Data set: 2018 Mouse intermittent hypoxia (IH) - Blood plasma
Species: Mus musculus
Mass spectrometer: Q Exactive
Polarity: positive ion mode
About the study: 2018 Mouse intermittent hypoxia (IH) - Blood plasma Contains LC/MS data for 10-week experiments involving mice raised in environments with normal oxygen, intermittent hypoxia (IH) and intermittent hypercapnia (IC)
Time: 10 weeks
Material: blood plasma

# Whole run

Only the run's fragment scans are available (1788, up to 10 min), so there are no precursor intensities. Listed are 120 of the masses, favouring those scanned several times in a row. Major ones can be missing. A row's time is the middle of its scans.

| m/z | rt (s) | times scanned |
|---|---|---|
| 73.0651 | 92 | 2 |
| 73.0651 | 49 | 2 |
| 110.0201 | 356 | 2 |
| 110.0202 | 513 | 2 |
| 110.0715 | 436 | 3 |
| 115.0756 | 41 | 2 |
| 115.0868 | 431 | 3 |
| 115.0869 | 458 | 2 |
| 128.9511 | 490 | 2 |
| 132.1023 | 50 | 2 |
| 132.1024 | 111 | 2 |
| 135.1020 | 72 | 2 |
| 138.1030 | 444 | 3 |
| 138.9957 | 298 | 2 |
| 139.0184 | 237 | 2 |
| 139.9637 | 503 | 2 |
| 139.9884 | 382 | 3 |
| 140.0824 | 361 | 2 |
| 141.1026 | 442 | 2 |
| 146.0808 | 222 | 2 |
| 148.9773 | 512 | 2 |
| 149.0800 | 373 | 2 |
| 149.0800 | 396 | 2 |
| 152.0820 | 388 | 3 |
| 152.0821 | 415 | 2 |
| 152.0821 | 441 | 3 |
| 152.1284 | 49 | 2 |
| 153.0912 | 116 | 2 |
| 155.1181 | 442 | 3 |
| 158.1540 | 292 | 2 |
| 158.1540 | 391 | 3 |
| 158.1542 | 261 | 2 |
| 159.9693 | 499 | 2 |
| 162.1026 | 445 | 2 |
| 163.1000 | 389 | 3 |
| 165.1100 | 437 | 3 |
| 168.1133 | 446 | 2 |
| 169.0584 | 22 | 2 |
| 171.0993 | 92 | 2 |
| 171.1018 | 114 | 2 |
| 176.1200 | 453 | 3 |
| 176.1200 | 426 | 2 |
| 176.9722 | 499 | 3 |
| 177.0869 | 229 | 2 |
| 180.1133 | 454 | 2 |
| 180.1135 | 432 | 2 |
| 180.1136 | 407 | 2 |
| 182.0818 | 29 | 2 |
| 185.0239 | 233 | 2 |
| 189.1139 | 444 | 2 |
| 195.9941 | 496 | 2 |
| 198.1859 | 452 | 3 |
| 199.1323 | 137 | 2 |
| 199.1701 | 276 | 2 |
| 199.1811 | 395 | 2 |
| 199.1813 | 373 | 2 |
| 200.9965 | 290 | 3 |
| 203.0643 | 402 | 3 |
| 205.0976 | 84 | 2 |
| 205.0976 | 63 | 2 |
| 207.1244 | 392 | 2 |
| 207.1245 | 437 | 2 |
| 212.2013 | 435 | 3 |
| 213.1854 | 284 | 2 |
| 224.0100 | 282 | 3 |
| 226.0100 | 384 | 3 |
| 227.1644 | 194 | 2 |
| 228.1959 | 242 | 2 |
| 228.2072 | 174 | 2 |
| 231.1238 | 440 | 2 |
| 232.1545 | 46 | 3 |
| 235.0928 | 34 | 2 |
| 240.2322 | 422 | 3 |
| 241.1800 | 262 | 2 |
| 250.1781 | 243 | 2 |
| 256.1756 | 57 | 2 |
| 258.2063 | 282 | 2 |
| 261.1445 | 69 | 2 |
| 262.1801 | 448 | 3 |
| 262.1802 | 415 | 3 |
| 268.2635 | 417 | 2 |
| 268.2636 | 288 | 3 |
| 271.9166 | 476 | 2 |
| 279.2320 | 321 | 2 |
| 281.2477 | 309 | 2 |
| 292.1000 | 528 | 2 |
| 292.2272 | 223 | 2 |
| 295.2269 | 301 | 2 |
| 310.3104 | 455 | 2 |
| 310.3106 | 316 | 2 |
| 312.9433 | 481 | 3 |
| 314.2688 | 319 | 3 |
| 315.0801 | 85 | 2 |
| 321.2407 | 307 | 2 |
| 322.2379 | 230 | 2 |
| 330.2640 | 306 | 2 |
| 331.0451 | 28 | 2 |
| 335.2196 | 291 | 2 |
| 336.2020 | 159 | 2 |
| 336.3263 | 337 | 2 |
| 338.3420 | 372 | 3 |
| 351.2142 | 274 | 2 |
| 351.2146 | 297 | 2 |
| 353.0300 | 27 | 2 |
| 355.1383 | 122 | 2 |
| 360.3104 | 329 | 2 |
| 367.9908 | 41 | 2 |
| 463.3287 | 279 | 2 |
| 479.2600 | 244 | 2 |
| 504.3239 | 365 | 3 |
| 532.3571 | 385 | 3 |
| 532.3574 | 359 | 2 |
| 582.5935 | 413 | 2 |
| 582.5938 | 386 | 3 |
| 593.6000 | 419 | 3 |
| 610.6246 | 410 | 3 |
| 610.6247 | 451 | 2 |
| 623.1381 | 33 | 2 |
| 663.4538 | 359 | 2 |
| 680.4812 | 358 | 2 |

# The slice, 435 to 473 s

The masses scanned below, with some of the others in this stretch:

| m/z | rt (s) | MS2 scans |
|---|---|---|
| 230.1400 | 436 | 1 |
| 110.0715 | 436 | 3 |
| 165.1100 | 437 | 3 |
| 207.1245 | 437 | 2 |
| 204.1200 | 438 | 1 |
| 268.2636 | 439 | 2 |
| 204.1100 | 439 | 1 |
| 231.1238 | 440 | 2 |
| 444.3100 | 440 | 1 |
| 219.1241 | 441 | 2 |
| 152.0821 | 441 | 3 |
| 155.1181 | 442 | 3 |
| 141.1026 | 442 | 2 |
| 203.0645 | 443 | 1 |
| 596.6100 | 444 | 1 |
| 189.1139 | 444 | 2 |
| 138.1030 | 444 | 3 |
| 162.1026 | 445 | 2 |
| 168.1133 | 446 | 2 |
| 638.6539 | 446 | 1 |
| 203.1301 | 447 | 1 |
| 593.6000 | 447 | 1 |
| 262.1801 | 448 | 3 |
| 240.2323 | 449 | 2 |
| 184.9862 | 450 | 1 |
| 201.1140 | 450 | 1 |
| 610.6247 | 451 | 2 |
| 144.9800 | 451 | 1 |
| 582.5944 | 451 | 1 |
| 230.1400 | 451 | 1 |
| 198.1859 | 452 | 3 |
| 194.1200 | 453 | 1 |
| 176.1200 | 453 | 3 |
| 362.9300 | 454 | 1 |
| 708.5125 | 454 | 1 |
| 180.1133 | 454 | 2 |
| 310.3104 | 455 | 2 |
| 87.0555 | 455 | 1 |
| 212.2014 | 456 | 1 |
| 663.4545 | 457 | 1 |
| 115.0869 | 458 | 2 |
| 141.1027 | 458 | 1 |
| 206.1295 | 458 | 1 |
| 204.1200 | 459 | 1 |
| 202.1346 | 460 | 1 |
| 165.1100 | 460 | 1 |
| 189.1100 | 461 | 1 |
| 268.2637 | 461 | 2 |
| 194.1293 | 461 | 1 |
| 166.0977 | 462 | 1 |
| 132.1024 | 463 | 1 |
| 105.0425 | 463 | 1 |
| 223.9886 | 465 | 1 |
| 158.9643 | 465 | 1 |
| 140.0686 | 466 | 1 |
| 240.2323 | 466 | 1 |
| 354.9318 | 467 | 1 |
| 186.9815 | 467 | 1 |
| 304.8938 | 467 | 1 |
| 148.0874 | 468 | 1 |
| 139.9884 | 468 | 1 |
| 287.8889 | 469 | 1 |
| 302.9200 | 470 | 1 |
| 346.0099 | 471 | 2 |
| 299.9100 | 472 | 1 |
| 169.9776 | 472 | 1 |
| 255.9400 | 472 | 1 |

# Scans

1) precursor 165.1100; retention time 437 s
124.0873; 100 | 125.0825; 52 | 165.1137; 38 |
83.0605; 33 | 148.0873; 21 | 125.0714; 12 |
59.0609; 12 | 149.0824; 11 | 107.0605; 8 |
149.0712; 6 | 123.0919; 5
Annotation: Fragments with one fitting formula: 83.0605 C4H7N2+, 59.0609 C2H7N2+.

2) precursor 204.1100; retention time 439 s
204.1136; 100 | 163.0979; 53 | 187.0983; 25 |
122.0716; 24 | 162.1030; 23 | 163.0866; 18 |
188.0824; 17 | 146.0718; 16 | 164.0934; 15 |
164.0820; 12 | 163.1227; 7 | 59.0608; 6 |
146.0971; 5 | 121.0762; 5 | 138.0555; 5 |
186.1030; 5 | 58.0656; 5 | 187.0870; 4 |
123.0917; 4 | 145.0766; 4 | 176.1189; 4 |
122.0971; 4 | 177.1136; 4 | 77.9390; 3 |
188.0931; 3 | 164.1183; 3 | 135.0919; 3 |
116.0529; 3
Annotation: Fragments with one fitting formula: 164.1183 C9H14N3+, 163.0979 C8H11N4+, 135.0919 C8H11N2+, 123.0917 C7H11N2+, 122.0971 C8H12N+, 122.0716 C6H8N3+, 121.0762 C7H9N2+, 59.0608 C2H7N2+, 58.0656 C3H8N+.

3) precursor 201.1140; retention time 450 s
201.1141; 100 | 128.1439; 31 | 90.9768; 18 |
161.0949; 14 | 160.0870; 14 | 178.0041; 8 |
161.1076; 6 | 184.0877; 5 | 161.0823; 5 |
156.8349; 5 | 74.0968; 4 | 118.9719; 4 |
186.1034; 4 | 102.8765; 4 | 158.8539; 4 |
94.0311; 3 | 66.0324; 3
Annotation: Tentative composition C11H13N4+. Another ion of the same compound would help confirm this.

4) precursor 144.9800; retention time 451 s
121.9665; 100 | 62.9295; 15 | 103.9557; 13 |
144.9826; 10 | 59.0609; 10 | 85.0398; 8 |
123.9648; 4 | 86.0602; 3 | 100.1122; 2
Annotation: No annotation.

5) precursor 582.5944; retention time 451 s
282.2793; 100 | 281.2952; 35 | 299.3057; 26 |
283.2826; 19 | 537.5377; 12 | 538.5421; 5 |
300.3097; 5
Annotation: Likely N-[2-(hexadecanoylamino)ethyl]octadecanamide, CCCCCCCCCCCCCCCCCC(=O)NCCNC(=O)CCCCCCCCCCCCCCC or a close isomer (C36H72N2O2, [M+NH4]+). Estimated probability 0.72.
Annotated peaks: 281.2952: C18H37N2+; 282.2793: C18H36NO+; 299.3057: C18H39N2O+; 537.5377: C34H69N2O2+ loss of C2H7N

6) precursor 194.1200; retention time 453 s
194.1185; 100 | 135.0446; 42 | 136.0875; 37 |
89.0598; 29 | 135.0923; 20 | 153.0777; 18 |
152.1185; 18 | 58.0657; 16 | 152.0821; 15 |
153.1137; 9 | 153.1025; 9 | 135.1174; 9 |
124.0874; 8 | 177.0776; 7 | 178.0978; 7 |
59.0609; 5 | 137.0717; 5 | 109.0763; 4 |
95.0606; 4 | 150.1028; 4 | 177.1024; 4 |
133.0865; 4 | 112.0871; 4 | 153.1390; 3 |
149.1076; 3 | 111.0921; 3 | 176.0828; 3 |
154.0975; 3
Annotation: Fragments with one fitting formula: 135.1174 C10H15+, 89.0598 C4H9O2+, 58.0657 C3H8N+. Commonly read as 89.0598 (polyethylene glycol unit), though other structures fit.

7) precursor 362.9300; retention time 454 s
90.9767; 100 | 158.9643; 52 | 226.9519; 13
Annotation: Likely salt cluster ion. Estimated probability 0.97.

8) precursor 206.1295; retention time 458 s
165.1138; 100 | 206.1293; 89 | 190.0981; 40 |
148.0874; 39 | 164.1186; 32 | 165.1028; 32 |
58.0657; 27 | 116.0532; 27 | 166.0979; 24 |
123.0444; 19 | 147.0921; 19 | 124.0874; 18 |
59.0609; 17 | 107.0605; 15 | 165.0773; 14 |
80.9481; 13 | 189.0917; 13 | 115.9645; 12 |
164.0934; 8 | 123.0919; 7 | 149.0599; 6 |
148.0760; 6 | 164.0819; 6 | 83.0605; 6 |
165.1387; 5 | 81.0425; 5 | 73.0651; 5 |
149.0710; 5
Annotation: Mass differences fit C2H2O to 164.1186. Fragments with one fitting formula: 166.0979 C8H12N3O+, 165.1138 C8H13N4+, 165.1028 C9H13N2O+, 164.1186 C9H14N3+, 164.0934 C7H10N5+, 148.0874 C8H10N3+, 147.0921 C9H11N2+, 124.0874 C6H10N3+, 123.0919 C7H11N2+, 107.0605 C6H7N2+, 83.0605 C4H7N2+, 73.0651 C4H9O+, 59.0609 C2H7N2+, 58.0657 C3H8N+.

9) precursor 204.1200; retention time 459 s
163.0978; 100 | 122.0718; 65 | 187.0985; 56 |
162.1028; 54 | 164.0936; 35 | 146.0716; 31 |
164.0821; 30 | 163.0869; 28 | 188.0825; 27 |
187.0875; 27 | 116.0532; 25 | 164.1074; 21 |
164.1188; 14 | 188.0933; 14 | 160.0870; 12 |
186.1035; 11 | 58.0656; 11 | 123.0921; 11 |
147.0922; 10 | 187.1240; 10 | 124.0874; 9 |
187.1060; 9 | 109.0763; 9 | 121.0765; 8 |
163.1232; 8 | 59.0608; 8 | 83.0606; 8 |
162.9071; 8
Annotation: Unknown.

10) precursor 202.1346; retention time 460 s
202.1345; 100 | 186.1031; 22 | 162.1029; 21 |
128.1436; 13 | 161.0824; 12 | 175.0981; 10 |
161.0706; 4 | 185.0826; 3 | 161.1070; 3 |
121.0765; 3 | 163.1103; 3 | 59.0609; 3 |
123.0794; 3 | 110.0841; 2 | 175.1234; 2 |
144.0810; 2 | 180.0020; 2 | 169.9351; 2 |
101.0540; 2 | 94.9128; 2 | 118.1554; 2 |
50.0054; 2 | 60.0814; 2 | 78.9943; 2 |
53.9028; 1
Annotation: Tentative composition C12H16N3+. This spectrum alone may not be enough to confirm it. Estimated probability 0.66.
Annotated peaks: 59.0609: C2H7N2+; 60.0814: C3H10N+; 121.0765: C7H9N2+ loss of C5H7N; 123.0794: C6H9N3+•; 144.0810: C10H10N+ loss of C2H6N2; 161.1070: C10H13N2+ loss of C2H3N; 162.1029: C9H12N3+ loss of C3H4; 163.1103: C9H13N3+•; 175.1234: C11H15N2+ loss of HCN; 186.1031: C11H12N3+ loss of CH4; 202.1345: C12H16N3+ (precursor)

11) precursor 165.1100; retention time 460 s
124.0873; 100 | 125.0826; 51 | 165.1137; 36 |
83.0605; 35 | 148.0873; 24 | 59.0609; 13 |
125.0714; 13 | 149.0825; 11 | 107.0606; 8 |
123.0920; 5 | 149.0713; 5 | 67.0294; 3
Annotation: Fragments with one fitting formula: 83.0605 C4H7N2+, 59.0609 C2H7N2+.

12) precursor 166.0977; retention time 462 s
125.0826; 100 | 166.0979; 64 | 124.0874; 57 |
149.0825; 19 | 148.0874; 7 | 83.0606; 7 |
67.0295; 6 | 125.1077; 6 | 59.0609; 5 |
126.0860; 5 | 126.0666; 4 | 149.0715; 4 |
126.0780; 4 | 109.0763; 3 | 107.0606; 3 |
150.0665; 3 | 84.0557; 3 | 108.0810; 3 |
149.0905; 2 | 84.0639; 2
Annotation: Likely formula C8H11N3O ([M+H]+, ion C8H12N3O+).

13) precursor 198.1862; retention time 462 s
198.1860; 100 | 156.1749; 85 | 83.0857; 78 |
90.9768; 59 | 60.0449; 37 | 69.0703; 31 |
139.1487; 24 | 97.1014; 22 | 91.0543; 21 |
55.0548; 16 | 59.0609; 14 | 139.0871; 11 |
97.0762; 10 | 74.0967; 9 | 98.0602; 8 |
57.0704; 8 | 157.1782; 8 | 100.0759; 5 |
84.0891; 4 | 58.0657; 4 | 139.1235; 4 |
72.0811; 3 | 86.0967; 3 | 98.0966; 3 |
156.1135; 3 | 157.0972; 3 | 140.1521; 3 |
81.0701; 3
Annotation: Tentative composition C12H24NO+. Estimated probability 0.58.
Annotated peaks: 55.0548: C4H7+; 57.0704: C4H9+; 58.0657: C3H8N+; 60.0449: C2H6NO+; 69.0703: C5H9+; 72.0811: C4H10N+; 74.0967: C4H12N+; 83.0857: C6H11+; 91.0543: C7H7+; 97.1014: C7H13+; 98.0602: C5H8NO+; 100.0759: C5H10NO+ loss of C7H14; 139.1487: C10H19+ loss of C2H5NO; 156.1749: C10H22N+ loss of C2H2O; 198.1860: C12H24NO+ (precursor)

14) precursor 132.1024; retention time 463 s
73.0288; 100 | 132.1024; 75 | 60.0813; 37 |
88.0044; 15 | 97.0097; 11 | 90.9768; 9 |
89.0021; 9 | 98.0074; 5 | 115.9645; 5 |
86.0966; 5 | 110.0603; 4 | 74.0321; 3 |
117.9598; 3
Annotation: Tentatively 2-formyloxyethyl(trimethyl)azanium, C[N+](C)(C)CCOC=O (C6H14NO2, [M]+). Estimated probability 0.52. Likely class: Organonitrogen compounds.
Candidates for C6H14NO2 [M]+, with the chance of each: 2-formyloxyethyl(trimethyl)azanium, C[N+](C)(C)CCOC=O: 0.52; none of these: 0.48
Annotated peaks: 60.0813: C3H10N+ loss of C3H4O2; 73.0288: C3H5O2+ loss of C3H9N; 86.0966: C5H12N+ loss of CH2O2; 132.1024: C6H14NO2+ (precursor)

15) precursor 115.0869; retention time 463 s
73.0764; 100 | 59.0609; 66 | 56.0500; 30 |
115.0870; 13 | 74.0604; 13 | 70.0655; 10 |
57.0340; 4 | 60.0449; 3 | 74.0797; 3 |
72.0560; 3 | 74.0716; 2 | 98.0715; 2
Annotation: Likely formula C5H10N2O ([M+H]+, ion C5H11N2O+). Estimated probability 0.89.
Candidates for C5H10N2O [M+H]+, with the chance of each: N-(1-aminopropylidene)acetamide, CCC(N)=NC(C)=O: 0.12; N-ethanimidoyl-N-methylacetamide, CC(=N)N(C)C(C)=O: 0.05; none of these: 0.83
Annotated peaks: 56.0500: C3H6N+ loss of C2H5NO; 57.0340: C3H5O+ loss of C2H6N2; 59.0609: C2H7N2+ loss of C3H4O; 70.0655: C4H8N+ loss of CH3NO; 73.0764: C3H9N2+ loss of C2H2O; 74.0604: C3H8NO+ loss of C2H3N; 115.0870: C5H11N2O+ (precursor)

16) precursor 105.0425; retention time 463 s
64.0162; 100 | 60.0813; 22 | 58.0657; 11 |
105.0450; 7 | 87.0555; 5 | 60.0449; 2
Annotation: Tentative composition C4H6N2Na+. Another ion of the same compound would help confirm this. Estimated probability 0.89.
Annotated peaks: 64.0162: C2H3NNa+ loss of C2H3N

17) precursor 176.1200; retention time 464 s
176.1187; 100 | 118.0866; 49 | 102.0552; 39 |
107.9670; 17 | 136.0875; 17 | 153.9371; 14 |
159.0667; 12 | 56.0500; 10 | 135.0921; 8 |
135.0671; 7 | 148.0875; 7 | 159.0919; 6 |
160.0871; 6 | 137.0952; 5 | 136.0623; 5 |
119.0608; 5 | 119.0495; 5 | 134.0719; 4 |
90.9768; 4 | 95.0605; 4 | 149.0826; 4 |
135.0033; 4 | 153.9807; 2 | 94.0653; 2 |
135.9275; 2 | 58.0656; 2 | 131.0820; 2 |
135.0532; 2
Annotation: Likely formula C10H13N3 ([M+H]+, ion C10H14N3+).

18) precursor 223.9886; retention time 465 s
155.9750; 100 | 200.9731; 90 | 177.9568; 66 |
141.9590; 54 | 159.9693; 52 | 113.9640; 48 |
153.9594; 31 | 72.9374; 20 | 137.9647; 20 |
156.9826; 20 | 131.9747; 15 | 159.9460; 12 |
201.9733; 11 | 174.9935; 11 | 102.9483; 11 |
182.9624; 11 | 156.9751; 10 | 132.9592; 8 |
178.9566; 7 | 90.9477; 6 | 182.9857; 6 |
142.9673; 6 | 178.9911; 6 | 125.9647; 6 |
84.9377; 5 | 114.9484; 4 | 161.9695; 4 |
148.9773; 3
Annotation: Likely inorganic or metal-containing ion. Estimated probability 0.80.

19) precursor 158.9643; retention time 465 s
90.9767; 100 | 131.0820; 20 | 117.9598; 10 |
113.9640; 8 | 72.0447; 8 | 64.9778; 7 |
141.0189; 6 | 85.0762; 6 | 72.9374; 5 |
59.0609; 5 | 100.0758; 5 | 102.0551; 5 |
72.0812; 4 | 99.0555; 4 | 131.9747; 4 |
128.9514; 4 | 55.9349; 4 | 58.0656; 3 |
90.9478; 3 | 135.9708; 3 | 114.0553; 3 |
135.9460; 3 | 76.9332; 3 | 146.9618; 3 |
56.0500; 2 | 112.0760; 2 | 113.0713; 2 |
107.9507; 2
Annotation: Likely salt cluster ion. This scan alone may not settle the call. Estimated probability 0.78.

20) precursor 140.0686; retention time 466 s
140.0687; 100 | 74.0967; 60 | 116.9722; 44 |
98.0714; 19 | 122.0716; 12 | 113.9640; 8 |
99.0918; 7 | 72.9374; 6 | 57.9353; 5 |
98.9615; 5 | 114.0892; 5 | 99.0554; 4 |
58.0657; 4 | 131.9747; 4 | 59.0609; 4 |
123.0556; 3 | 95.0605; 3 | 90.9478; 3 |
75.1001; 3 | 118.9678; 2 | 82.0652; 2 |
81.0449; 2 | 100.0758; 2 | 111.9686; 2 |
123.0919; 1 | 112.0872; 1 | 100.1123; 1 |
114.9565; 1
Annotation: Fragments with one fitting formula: 99.0554 C4H7N2O+, 98.0714 C4H8N3+, 95.0605 C5H7N2+, 59.0609 C2H7N2+, 58.0657 C3H8N+.

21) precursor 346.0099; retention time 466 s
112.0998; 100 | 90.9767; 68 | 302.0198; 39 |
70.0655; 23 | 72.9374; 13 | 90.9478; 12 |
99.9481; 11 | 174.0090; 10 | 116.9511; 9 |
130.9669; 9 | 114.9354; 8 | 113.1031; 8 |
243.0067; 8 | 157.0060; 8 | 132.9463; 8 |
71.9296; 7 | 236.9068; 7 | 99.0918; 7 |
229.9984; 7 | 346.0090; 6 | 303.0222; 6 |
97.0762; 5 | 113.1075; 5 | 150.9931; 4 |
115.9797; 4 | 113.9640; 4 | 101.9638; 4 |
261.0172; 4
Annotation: Reads as iron adduct ion (FeC10H14N2O8+). Estimated probability 0.71.

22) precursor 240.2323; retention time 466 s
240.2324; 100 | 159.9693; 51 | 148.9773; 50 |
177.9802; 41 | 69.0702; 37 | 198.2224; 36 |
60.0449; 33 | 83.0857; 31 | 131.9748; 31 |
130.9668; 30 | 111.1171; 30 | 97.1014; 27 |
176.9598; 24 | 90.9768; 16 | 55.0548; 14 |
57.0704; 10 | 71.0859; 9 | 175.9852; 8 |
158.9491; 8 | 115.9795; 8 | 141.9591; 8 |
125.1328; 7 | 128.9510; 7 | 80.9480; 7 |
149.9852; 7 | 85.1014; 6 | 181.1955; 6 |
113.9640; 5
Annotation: The ion is C15H30NO+. This scan alone may not settle the call.

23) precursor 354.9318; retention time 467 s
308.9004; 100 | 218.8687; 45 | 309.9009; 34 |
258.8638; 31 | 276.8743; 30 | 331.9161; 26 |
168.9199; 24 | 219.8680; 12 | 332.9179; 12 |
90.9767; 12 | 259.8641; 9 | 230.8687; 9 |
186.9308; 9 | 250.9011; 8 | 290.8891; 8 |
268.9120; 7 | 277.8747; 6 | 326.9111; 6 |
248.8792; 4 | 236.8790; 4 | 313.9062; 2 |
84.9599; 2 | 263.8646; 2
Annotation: Likely inorganic or metal-containing ion. Estimated probability 0.80.

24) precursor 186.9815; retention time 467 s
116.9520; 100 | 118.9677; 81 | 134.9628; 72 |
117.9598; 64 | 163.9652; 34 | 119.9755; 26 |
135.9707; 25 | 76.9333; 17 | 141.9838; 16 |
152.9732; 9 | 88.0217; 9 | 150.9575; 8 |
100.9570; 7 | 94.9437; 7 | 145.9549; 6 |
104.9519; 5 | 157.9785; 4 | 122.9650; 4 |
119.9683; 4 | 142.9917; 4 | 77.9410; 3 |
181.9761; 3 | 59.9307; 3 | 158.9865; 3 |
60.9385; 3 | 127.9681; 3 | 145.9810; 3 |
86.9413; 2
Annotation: Likely inorganic or metal-containing ion. Estimated probability 0.80.

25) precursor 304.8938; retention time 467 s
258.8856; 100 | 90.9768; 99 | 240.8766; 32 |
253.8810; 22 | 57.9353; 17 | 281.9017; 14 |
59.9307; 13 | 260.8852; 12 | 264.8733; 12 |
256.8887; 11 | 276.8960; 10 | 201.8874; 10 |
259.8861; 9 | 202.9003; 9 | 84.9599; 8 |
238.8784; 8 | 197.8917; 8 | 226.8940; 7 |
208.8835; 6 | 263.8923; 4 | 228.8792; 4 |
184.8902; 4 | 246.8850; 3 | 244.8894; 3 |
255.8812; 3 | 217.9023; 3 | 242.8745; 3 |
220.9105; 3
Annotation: Likely inorganic or metal-containing ion. Estimated probability 0.80.

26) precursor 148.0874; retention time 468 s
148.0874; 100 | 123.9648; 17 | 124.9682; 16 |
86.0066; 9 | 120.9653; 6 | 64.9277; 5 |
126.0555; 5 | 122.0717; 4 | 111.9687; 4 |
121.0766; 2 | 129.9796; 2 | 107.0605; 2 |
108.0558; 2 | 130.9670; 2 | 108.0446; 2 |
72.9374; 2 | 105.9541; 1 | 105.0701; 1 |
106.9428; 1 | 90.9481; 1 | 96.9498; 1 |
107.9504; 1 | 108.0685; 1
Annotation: Tentative composition C8H10N3+. This spectrum alone may not be enough to confirm it.

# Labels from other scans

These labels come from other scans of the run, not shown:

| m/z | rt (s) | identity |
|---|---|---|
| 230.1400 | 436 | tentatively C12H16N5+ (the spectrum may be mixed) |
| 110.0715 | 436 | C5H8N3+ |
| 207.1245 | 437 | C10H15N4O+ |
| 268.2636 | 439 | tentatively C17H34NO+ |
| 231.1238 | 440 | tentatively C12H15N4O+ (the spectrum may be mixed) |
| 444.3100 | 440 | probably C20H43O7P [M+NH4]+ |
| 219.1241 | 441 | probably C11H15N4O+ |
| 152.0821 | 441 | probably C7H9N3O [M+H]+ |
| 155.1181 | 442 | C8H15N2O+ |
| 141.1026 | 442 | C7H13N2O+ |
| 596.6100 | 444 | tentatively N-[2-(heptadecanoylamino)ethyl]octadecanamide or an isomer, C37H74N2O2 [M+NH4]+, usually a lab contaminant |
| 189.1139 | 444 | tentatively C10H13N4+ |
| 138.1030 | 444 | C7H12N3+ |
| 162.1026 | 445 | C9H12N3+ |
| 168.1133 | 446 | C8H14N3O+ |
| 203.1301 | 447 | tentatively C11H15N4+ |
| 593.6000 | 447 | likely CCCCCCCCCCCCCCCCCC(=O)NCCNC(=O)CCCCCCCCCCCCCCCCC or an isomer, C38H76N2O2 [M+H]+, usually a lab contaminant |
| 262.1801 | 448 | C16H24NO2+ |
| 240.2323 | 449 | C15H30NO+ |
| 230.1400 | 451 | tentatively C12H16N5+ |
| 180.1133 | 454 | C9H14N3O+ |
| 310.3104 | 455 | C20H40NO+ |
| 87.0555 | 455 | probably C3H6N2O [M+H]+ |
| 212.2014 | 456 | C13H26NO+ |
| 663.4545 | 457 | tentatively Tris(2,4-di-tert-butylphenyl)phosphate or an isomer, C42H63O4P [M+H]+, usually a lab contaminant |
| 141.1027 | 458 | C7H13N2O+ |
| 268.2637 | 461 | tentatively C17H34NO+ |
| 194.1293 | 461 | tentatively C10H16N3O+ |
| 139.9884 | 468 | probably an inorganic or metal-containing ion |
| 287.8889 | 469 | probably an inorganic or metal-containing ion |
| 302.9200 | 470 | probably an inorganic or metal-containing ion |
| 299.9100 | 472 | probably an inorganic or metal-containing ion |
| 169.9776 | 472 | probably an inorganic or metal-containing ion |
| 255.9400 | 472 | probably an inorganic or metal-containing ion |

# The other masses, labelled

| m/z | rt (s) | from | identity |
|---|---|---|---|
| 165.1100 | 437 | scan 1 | unlabelled |
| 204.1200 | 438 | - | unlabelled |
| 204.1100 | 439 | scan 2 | unlabelled |
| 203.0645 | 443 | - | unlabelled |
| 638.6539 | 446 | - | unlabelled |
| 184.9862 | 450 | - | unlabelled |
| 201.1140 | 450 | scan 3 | tentatively C11H13N4+ |
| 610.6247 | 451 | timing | probably [M+NH4]+ of the molecule that gives 593.6000 (C38H76N2O2), usually a lab contaminant |
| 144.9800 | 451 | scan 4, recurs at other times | unlabelled (perhaps background, or a peak's tail) |
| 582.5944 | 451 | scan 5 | likely N-[2-(hexadecanoylamino)ethyl]octadecanamide or an isomer, C36H72N2O2 [M+NH4]+, usually a lab contaminant |
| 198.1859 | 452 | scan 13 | tentatively C12H24NO+ |
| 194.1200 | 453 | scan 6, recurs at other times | unlabelled (perhaps background, or a peak's tail) |
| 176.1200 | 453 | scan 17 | probably C10H13N3 [M+H]+ |
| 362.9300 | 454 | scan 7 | probably a salt cluster ion |
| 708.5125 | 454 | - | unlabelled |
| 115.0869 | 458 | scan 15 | probably C5H10N2O [M+H]+ |
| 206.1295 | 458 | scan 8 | unlabelled |
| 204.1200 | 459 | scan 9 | unlabelled |
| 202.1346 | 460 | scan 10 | tentatively C12H16N3+ |
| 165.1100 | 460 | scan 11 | unlabelled |
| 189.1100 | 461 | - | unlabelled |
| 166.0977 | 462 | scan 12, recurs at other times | probably C8H11N3O [M+H]+ (perhaps background, or a peak's tail) |
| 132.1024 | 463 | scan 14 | tentatively 2-formyloxyethyl(trimethyl)azanium, C6H14NO2 [M]+ |
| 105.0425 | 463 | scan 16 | tentatively C4H6N2Na+ |
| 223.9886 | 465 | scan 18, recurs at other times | probably an inorganic or metal-containing ion (perhaps background, or a peak's tail) |
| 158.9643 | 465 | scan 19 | probably a salt cluster ion |
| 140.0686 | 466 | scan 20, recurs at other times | unlabelled (perhaps background, or a peak's tail) |
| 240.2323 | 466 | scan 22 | probably C15H30NO+ |
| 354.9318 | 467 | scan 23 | probably an inorganic or metal-containing ion |
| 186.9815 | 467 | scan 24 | probably an inorganic or metal-containing ion |
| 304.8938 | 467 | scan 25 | probably an inorganic or metal-containing ion |
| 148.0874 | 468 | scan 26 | tentatively C8H10N3+ |
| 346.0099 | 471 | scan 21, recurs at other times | probably an iron adduct ion (perhaps background, or a peak's tail) |

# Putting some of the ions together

- At 447 s, 2 masses probably come from one molecule, likely CCCCCCCCCCCCCCCCCC(=O)NCCNC(=O)CCCCCCCCCCCCCCCCC or an isomer (C38H76N2O2), usually a lab contaminant: 593.6000 [M+H]+ and 610.6247 [M+NH4]+.